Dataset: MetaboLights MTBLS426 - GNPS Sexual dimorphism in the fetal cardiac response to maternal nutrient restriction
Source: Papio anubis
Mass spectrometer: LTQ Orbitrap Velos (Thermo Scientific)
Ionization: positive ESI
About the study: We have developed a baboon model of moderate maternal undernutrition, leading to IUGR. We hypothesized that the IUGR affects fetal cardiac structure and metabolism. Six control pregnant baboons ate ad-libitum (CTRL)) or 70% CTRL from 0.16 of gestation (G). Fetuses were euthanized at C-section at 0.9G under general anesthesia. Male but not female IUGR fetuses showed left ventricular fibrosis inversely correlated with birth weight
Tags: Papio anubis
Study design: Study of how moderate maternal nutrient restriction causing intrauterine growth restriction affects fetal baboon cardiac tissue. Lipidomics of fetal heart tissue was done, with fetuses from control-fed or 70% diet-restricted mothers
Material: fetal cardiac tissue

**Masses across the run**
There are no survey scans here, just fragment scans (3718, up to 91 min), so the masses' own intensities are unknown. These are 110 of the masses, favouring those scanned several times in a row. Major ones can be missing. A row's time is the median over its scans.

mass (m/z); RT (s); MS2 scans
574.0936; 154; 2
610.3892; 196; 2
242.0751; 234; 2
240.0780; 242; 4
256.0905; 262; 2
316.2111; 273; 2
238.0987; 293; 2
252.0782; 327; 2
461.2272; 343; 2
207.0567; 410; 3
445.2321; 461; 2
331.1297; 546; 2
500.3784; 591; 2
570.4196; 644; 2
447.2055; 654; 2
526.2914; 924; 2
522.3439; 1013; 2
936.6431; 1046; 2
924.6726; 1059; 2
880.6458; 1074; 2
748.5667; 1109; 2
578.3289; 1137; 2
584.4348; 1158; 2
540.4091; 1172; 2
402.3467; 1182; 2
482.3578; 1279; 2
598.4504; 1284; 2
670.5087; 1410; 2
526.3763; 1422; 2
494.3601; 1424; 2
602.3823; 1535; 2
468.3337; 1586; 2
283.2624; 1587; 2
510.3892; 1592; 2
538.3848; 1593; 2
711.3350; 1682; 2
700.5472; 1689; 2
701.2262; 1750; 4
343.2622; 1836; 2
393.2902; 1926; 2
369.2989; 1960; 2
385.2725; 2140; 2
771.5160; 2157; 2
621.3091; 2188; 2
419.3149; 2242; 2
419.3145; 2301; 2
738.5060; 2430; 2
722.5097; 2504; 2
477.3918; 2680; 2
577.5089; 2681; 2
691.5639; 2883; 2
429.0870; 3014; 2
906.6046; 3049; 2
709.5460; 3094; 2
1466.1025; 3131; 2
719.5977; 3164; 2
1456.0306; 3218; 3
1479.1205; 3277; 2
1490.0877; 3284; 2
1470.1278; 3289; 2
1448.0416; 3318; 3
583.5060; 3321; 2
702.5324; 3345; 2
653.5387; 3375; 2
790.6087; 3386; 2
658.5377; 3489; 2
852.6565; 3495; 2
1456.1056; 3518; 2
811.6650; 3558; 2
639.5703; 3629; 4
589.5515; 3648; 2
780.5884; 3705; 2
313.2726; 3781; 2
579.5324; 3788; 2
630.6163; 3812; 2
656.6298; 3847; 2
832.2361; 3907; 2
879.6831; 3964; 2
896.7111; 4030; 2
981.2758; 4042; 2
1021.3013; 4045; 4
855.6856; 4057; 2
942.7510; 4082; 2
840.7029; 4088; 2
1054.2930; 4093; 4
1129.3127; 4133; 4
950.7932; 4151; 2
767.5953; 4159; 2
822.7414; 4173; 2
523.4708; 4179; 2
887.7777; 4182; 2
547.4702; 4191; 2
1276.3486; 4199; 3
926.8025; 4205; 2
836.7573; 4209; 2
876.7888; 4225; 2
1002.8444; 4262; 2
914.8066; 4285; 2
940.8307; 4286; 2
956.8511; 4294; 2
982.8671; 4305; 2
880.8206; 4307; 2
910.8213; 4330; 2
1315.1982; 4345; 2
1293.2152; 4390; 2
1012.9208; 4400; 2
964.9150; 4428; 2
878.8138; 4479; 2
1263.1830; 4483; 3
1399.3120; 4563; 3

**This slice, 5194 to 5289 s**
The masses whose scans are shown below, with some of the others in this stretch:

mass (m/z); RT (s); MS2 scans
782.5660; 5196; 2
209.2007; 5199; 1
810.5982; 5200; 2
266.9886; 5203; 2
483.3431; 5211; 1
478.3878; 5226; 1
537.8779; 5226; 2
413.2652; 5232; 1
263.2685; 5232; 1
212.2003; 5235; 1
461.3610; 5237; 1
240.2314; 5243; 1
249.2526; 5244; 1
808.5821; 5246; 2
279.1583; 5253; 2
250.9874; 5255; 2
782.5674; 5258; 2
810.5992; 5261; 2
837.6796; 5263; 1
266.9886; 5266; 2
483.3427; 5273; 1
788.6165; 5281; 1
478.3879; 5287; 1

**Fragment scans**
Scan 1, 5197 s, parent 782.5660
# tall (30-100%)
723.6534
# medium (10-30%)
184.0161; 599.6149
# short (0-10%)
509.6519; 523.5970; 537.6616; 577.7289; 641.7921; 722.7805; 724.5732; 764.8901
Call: Best ion formula, uncertain: C44H81NO8P+. Some main peaks are unassigned, so the spectrum may be mixed.

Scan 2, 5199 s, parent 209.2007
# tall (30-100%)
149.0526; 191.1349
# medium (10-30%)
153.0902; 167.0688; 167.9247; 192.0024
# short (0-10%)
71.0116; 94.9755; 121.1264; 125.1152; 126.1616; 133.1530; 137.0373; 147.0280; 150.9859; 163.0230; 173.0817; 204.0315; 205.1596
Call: Ion formula C13H25N2+; adduct and structure open. This scan alone may not settle the call. Some main peaks are unassigned, so the spectrum may be mixed.

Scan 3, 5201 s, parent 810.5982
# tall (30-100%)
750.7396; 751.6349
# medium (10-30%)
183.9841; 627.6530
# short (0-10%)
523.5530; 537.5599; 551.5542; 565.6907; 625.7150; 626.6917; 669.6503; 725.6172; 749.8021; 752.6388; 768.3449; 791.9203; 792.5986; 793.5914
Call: Best ion formula, uncertain: C46H85NO8P+.

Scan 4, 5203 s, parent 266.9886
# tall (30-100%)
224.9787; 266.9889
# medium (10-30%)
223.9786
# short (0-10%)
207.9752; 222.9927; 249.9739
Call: Likely inorganic or metal-containing ion. (p = 0.80)

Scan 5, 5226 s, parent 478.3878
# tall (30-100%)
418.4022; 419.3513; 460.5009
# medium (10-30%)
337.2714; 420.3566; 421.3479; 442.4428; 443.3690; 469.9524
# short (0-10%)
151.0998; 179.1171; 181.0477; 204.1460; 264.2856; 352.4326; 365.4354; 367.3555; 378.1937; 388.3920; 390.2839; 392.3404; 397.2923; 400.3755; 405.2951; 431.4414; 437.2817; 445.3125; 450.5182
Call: Best ion formula, uncertain: C29H52NO4+. Some main peaks are unassigned, so the spectrum may be mixed.

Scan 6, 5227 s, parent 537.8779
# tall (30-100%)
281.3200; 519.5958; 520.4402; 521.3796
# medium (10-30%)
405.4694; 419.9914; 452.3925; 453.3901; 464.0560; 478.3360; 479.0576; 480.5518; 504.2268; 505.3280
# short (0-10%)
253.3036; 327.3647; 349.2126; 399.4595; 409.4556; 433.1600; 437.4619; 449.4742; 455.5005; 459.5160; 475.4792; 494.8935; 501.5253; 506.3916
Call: Likely inorganic or metal-containing ion. This scan alone may not settle the call. (p = 0.78)

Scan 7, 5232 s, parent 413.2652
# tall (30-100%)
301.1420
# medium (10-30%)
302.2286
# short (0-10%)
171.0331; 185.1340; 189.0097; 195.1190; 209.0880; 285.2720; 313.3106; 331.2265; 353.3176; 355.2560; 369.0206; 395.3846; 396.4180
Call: Tentatively Diisooctyl phthalate, CC(C)CCCCCOC(=O)c1ccccc1C(=O)OCCCCCC(C)C or a related isomer (C24H38O4, [M+Na]+). (p = 0.55).
Fragment ions: 301.1420 = C16H22NaO4+

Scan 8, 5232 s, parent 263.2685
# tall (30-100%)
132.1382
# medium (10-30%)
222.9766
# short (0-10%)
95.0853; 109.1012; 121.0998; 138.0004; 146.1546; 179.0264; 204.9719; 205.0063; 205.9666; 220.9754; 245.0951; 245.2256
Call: Best ion formula, uncertain: C14H35N2O2+. (p = 0.81).
Fragment ions: 132.1382 = C7H18NO+

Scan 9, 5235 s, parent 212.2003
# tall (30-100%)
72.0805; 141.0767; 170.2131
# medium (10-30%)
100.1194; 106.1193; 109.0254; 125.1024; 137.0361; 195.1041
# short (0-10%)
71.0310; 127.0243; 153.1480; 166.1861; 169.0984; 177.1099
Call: Best ion formula, uncertain: C13H26NO+. Some main peaks are unassigned, so the spectrum may be mixed.

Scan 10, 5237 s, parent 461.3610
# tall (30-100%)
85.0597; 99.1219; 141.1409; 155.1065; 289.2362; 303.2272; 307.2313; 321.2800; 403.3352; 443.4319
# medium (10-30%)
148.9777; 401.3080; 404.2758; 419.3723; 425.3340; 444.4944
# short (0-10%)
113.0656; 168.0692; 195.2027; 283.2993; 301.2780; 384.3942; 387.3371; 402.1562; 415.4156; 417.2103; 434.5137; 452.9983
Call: Best ion formula, uncertain: C29H49O4+. Some main peaks are unassigned, so the spectrum may be mixed.

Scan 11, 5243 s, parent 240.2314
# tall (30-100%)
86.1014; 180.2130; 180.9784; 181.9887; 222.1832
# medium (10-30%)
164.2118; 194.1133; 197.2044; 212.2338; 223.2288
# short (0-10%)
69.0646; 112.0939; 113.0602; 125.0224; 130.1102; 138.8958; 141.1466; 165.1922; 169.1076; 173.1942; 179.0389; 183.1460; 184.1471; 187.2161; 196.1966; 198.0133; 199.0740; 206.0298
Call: Best ion formula, uncertain: C15H30NO+. Some main peaks are unassigned, so the spectrum may be mixed.

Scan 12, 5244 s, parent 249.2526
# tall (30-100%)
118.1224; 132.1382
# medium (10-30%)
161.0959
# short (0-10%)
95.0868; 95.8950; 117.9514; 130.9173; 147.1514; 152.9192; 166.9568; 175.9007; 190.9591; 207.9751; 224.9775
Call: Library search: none. No formula scored well. Low-mass fragments fit 132.1382 C7H18NO+, 118.1224 C6H16NO+.

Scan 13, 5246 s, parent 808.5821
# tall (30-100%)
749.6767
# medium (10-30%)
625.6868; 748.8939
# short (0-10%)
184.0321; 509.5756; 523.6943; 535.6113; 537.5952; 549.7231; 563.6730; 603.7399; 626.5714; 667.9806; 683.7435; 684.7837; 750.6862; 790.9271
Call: Best ion formula, uncertain: C46H83NO8P+. Some main peaks are unassigned, so the spectrum may be mixed.

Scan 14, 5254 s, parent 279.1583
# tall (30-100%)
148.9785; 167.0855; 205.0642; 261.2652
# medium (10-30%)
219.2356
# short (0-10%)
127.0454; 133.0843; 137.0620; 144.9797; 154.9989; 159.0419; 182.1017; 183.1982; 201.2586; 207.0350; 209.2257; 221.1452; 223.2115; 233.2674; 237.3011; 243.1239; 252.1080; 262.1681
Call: Ion formula C16H23O4+; adduct and structure open. This scan alone may not settle the call. Some main peaks are unassigned, so the spectrum may be mixed.

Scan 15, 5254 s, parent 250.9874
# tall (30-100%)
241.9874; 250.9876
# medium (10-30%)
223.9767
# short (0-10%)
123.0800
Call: Likely inorganic or metal-containing ion. (p = 0.80)

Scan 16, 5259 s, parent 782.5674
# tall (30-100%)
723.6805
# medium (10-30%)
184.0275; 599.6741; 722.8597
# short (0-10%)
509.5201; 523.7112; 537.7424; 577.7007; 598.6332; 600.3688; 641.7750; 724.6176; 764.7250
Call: Best ion formula, uncertain: C44H81NO8P+. Some main peaks are unassigned, so the spectrum may be mixed.

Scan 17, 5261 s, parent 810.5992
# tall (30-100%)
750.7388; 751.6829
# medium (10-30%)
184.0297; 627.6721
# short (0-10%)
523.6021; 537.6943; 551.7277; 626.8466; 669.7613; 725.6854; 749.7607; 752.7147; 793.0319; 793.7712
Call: Ion formula C46H85NO8P+; adduct and structure open. Some main peaks are unassigned, so the spectrum may be mixed.

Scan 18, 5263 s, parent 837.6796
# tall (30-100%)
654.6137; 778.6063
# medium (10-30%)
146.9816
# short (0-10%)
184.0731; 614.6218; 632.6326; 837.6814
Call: Likely the lipid SM 42:1;O2 (C47H95N2O6P, [M+Na]+). (p = 0.83).
Fragment ions: 837.6814 = C47H95N2NaO6P+ precursor; 778.6063 = C44H86NNaO6P+ (loss of C3H9N); 146.9816 = C2H5NaO4P+

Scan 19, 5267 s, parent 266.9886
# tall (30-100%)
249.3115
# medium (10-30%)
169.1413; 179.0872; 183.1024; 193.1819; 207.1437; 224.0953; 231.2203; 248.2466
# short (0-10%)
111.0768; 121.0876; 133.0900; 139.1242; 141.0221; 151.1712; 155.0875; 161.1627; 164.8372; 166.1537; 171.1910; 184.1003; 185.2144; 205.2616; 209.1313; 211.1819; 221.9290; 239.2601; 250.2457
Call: Likely inorganic or metal-containing ion. This scan alone may not settle the call. (p = 0.78)

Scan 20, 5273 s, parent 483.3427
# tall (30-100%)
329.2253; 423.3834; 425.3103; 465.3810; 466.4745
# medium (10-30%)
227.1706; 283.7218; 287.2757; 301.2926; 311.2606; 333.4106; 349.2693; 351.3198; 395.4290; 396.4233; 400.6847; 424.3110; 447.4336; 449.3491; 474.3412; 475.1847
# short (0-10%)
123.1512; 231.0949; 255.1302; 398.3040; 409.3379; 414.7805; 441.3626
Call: Best ion formula, uncertain: C29H48NaO4+. Another ion of the same compound would help confirm this. Some main peaks are unassigned, so the spectrum may be mixed.

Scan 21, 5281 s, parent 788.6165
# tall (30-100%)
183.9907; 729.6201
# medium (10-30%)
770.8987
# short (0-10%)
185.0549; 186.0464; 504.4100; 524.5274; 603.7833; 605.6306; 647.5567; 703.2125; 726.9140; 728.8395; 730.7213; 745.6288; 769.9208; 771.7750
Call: Best ion formula, uncertain: C44H87NO8P+. This scan alone may not settle the call. (p = 0.69).
Fragment ions: 647.5567 = C41H75O5+; 183.9907 = C7H5O4P+•

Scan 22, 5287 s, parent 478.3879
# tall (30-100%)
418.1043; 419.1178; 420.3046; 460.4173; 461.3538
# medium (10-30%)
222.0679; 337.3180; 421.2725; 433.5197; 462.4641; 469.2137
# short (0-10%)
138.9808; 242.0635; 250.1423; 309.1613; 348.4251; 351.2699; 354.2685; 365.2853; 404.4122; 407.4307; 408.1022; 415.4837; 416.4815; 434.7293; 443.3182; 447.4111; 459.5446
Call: Best ion formula, uncertain: C29H52NO4+. Some main peaks are unassigned, so the spectrum may be mixed.

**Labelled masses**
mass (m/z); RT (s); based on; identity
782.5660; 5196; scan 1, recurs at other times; tentatively C44H81NO8P+ (the spectrum may be mixed) (perhaps background, or a peak's tail)
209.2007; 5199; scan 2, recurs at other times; probably C13H25N2+ (the spectrum may be mixed) (perhaps background, or a peak's tail)
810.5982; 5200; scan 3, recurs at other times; tentatively C46H85NO8P+ (perhaps background, or a peak's tail)
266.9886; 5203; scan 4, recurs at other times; probably an inorganic or metal-containing ion (perhaps background, or a peak's tail)
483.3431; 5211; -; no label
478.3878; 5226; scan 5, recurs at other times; tentatively C29H52NO4+ (the spectrum may be mixed) (perhaps background, or a peak's tail)
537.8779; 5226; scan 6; probably an inorganic or metal-containing ion
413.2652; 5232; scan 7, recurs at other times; tentatively Diisooctyl phthalate or an isomer, C24H38O4 [M+Na]+, usually a lab contaminant (perhaps background, or a peak's tail)
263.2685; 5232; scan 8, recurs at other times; tentatively C14H35N2O2+ (perhaps background, or a peak's tail)
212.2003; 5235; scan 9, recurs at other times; tentatively C13H26NO+ (the spectrum may be mixed) (perhaps background, or a peak's tail)
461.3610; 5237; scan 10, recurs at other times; tentatively C29H49O4+ (the spectrum may be mixed) (perhaps background, or a peak's tail)
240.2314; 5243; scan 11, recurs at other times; tentatively C15H30NO+ (the spectrum may be mixed) (perhaps background, or a peak's tail)
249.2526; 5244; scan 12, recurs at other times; no label (perhaps background, or a peak's tail)
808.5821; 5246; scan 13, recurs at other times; tentatively C46H83NO8P+ (the spectrum may be mixed) (perhaps background, or a peak's tail)
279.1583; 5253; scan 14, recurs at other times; probably C16H23O4+ (the spectrum may be mixed) (perhaps background, or a peak's tail)
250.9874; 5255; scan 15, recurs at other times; probably an inorganic or metal-containing ion (perhaps background, or a peak's tail)
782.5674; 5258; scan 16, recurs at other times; tentatively C44H81NO8P+ (the spectrum may be mixed) (perhaps background, or a peak's tail)
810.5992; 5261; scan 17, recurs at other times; probably C46H85NO8P+ (the spectrum may be mixed) (perhaps background, or a peak's tail)
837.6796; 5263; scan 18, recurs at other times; likely SM 42:1;O2, C47H95N2O6P [M+Na]+ (perhaps background, or a peak's tail)
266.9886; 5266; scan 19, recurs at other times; probably an inorganic or metal-containing ion (perhaps background, or a peak's tail)
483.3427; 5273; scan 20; tentatively C29H48NaO4+ (the spectrum may be mixed)
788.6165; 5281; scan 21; tentatively C44H87NO8P+
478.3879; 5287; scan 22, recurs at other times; tentatively C29H52NO4+ (the spectrum may be mixed) (perhaps background, or a peak's tail)